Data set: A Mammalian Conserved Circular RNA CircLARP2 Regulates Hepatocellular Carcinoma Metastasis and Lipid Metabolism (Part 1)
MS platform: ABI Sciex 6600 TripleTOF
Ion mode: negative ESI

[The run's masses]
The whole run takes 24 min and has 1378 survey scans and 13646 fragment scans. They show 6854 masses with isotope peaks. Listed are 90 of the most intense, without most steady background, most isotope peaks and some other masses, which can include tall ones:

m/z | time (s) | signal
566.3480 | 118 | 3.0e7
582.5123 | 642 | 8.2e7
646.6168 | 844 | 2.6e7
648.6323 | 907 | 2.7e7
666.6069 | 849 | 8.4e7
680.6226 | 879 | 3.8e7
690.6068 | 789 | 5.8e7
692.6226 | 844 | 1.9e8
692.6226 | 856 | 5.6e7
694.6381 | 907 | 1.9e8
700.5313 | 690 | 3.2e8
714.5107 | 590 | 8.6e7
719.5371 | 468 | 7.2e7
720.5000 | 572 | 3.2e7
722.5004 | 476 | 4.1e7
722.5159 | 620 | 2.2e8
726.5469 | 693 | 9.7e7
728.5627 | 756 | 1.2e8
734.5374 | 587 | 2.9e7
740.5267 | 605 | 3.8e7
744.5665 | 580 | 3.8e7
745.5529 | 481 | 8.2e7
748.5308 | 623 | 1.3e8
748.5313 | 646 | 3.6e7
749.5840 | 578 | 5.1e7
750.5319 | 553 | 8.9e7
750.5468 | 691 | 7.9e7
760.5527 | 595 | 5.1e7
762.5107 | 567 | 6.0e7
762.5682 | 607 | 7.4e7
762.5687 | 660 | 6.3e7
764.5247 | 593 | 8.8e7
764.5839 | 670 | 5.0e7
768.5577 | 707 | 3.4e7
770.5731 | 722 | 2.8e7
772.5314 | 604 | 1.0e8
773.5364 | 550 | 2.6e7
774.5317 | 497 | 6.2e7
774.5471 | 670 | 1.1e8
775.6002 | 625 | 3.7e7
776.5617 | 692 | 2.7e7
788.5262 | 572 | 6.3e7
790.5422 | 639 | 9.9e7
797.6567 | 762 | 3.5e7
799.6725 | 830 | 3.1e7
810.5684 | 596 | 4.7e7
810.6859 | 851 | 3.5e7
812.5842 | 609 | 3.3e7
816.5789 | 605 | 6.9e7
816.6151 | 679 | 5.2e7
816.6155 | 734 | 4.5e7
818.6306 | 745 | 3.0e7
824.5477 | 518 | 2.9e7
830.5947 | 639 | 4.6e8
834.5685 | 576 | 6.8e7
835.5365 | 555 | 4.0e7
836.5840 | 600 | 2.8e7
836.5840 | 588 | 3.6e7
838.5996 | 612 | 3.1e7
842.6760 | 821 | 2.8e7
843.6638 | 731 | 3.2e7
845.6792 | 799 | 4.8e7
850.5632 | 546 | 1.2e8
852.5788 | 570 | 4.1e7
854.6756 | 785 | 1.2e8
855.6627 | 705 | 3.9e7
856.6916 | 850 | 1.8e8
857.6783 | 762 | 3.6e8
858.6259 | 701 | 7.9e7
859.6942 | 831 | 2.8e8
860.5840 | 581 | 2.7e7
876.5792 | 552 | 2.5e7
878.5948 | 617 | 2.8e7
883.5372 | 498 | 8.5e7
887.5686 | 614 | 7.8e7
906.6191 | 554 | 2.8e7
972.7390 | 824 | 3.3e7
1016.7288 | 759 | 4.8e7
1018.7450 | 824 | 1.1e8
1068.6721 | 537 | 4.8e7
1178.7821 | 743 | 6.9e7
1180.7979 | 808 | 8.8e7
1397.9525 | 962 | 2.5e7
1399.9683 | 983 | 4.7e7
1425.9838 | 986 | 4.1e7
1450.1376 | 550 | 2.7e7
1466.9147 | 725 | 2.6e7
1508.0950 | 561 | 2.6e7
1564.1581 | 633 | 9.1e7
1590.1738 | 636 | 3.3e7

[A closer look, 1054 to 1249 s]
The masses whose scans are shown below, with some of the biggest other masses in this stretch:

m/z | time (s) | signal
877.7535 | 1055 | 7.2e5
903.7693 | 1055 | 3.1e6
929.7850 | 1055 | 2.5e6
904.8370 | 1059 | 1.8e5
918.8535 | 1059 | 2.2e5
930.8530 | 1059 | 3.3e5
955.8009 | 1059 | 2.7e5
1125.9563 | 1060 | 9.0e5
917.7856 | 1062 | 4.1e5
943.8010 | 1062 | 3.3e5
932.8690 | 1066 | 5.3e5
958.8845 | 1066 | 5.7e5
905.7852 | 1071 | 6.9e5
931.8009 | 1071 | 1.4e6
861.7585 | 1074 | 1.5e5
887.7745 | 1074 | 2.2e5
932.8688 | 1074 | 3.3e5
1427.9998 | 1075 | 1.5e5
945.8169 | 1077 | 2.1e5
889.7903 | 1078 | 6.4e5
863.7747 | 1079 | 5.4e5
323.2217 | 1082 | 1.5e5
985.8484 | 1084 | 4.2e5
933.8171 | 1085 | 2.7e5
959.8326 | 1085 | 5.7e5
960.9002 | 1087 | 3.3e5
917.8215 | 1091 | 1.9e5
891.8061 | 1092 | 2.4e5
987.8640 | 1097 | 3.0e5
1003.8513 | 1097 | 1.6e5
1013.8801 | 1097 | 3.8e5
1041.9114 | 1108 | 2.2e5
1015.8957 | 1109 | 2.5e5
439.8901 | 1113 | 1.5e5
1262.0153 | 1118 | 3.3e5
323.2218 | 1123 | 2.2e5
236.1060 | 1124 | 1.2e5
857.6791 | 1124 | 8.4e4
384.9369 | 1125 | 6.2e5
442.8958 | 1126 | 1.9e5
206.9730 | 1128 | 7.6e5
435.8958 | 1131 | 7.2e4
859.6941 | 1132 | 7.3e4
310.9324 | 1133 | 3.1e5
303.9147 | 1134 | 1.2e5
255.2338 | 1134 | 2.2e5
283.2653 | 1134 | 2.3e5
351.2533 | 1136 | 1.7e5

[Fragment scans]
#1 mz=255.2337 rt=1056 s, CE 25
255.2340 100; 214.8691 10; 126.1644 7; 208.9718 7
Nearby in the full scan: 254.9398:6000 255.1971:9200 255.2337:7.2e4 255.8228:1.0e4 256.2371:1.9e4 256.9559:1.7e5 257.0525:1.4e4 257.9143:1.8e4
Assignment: Tentative composition C16H31O2-. Possibly formed in the source.

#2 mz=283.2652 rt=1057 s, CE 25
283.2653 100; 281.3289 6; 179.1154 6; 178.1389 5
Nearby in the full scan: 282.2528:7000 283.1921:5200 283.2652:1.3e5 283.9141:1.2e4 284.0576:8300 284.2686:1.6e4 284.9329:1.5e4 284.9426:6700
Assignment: Tentative composition C18H35O2-.

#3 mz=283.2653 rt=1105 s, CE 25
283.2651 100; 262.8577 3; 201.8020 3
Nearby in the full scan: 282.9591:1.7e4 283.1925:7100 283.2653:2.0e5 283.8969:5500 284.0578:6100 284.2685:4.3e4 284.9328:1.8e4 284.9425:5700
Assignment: The ion is C18H35O2-. This scan alone may not settle the call.

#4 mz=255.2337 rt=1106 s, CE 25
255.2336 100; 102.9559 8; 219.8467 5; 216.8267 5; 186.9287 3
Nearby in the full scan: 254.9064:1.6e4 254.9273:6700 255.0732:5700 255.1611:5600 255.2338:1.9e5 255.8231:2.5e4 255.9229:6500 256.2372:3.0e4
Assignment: Tentative composition C16H31O2-.

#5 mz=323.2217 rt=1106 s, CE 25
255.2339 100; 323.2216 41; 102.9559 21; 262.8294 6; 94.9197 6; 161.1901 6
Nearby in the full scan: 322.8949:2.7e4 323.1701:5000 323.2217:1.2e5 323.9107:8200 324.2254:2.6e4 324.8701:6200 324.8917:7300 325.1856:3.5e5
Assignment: Tentative composition C17H32NaO4-. Another ion of the same compound would help confirm this. Confidence 0.72.
Peaks: 323.2216 = C17H32NaO4- (precursor); 255.2339 = C16H31O2- (loss of CHNaO2)

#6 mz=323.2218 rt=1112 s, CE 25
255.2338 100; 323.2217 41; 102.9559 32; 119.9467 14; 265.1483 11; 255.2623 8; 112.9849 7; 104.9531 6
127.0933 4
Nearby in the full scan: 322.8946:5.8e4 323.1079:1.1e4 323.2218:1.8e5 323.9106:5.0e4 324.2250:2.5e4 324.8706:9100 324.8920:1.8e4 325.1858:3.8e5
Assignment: Tentatively Palmitic acid, CCCCCCCCCCCCCCCC(=O)O or a related isomer (C16H32O2, [M-H+HCOONa]-). Another ion of the same compound would help confirm this. Confidence 0.62.
Peaks: 323.2217 = C17H32NaO4- (precursor); 255.2338 = C16H31O2- (loss of CHNaO2)

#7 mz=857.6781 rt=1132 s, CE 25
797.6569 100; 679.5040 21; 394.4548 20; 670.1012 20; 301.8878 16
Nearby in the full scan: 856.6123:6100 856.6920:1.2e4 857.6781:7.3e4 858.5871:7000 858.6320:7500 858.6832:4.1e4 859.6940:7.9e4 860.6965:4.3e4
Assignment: The ion is C48H94N2O8P-. Confidence 0.93.
Peaks: 797.6569 = C46H90N2O6P- (loss of C2H4O2); 679.5040 = C35H72N2O8P- (loss of C13H22)

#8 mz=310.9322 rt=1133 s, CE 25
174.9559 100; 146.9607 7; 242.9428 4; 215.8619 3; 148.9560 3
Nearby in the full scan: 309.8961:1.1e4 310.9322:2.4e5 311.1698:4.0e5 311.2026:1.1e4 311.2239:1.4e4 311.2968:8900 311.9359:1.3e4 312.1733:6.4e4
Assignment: Reads as inorganic or metal-containing ion. Confidence 0.80. The spectrum may be mixed.

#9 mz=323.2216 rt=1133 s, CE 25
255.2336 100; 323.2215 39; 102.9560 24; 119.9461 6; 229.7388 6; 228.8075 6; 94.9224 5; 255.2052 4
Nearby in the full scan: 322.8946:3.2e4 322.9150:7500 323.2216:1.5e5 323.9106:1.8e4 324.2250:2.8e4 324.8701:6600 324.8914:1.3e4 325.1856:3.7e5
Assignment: Tentative composition C17H32NaO4-. Another ion of the same compound would help confirm this. Confidence 0.74.
Peaks: 323.2215 = C17H32NaO4- (precursor); 255.2336 = C16H31O2- (loss of CHNaO2)

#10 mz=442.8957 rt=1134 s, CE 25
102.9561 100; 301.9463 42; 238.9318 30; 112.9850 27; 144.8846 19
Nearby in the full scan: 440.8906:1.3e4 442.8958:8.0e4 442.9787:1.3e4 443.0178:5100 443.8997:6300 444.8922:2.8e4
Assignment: Reads as inorganic or metal-containing ion. Confidence 0.65.

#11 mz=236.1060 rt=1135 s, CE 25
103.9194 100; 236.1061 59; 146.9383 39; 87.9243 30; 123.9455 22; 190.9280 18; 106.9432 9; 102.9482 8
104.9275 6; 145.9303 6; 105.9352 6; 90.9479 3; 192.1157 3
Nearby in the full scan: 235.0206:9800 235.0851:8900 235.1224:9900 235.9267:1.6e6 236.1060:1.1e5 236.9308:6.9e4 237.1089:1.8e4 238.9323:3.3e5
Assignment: Reads as inorganic or metal-containing ion. Confidence 0.80. The spectrum may be mixed.

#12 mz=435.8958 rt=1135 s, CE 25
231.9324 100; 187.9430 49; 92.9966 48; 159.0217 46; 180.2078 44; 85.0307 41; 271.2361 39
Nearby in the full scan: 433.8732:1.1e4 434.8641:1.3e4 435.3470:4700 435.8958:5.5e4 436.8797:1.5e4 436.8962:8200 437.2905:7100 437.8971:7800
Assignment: Reads as inorganic or metal-containing ion. This scan alone may not settle the call. Confidence 0.78.

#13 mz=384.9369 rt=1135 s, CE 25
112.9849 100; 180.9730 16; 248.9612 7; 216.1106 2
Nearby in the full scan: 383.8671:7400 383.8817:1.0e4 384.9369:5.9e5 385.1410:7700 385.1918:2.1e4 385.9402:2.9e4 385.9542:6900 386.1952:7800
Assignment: Reads as salt cluster ion (C6O6F9Na2-). Confidence 0.96.

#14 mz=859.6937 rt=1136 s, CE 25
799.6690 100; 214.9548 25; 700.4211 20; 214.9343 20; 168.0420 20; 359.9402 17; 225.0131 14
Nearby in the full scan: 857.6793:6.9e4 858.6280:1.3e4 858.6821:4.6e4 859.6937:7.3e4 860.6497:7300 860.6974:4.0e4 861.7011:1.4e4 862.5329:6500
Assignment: Tentative composition C48H96N2O8P-.

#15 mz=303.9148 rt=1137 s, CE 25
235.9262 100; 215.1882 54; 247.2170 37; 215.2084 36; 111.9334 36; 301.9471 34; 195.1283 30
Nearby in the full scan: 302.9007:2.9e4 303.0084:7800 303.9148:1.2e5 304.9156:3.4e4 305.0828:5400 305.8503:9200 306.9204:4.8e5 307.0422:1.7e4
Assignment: Reads as inorganic or metal-containing ion. This scan alone may not settle the call. Confidence 0.78.

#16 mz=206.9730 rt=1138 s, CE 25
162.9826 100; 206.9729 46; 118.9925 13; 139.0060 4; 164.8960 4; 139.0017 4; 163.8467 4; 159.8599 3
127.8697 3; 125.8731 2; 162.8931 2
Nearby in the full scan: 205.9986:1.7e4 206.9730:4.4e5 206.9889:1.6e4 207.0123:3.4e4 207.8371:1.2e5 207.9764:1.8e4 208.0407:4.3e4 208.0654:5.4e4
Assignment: Reads as inorganic or metal-containing ion. Confidence 0.80.

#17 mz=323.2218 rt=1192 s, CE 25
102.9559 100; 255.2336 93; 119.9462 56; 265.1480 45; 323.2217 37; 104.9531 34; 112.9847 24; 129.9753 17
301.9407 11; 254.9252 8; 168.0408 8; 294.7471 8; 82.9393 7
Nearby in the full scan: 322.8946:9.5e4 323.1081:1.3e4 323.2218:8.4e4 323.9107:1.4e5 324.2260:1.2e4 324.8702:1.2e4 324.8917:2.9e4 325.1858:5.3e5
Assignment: Tentative composition C17H32NaO4-. Another ion of the same compound would help confirm this. Some main peaks are unassigned, so the spectrum may be mixed. The spectrum may be mixed.

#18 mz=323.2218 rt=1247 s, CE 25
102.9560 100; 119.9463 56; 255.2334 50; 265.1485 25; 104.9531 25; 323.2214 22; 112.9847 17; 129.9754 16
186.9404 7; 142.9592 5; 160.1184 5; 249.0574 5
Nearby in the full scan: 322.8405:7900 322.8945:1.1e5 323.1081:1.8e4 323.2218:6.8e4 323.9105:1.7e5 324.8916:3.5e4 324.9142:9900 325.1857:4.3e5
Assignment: Tentative composition C17H32NaO4-. Another ion of the same compound would help confirm this. Some main peaks are unassigned, so the spectrum may be mixed. The spectrum may be mixed.

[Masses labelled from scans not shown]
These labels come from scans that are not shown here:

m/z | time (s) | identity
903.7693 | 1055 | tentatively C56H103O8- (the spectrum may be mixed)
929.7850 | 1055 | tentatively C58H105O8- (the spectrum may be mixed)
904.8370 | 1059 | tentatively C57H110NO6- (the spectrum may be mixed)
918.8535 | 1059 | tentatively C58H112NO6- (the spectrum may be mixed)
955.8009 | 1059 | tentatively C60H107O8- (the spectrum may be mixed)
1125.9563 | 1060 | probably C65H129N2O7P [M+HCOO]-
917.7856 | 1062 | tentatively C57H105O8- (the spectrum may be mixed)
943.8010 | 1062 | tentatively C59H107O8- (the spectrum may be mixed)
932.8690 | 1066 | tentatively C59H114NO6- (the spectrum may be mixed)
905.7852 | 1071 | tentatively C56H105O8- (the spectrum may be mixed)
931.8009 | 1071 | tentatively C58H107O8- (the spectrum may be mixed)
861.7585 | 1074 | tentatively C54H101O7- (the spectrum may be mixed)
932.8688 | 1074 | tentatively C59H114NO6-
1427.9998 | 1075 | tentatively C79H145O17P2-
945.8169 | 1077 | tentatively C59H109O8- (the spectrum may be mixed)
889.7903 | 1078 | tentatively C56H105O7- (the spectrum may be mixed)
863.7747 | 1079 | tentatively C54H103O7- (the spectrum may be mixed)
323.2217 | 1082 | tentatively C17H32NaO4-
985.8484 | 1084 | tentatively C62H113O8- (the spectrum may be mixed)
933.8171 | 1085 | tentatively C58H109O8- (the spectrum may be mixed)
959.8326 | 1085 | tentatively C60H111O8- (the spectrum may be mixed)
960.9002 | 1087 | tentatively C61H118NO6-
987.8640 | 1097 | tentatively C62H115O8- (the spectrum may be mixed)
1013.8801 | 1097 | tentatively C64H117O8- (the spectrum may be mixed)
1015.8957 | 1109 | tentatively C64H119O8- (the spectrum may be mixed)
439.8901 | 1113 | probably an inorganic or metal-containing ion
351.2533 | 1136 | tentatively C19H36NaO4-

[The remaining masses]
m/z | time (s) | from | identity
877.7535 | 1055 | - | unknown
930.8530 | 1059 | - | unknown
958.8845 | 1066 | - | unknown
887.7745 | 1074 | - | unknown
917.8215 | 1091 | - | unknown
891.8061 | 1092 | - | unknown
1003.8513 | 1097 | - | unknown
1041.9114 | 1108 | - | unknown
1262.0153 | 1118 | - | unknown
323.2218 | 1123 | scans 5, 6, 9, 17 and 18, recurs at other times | tentatively Palmitic acid or an isomer, C16H32O2 [M-H+HCOONa]- (perhaps background, or a peak's tail)
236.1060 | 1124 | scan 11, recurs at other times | probably an inorganic or metal-containing ion (perhaps background, or a peak's tail)
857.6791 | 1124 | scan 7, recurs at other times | C48H94N2O8P- (perhaps background, or a peak's tail)
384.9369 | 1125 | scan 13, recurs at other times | probably a salt cluster ion (perhaps background, or a peak's tail)
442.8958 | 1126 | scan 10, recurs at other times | probably an inorganic or metal-containing ion (perhaps background, or a peak's tail)
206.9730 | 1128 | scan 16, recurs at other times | probably an inorganic or metal-containing ion (perhaps background, or a peak's tail)
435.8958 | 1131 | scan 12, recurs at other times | probably an inorganic or metal-containing ion (perhaps background, or a peak's tail)
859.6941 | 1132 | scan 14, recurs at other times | tentatively C48H96N2O8P- (perhaps background, or a peak's tail)
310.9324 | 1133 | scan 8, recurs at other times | probably an inorganic or metal-containing ion (perhaps background, or a peak's tail)
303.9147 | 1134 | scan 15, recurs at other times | probably an inorganic or metal-containing ion (perhaps background, or a peak's tail)
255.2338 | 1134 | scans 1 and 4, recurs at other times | tentatively C16H31O2- (perhaps background, or a peak's tail)
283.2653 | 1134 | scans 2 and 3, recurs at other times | tentatively C18H35O2- (perhaps background, or a peak's tail)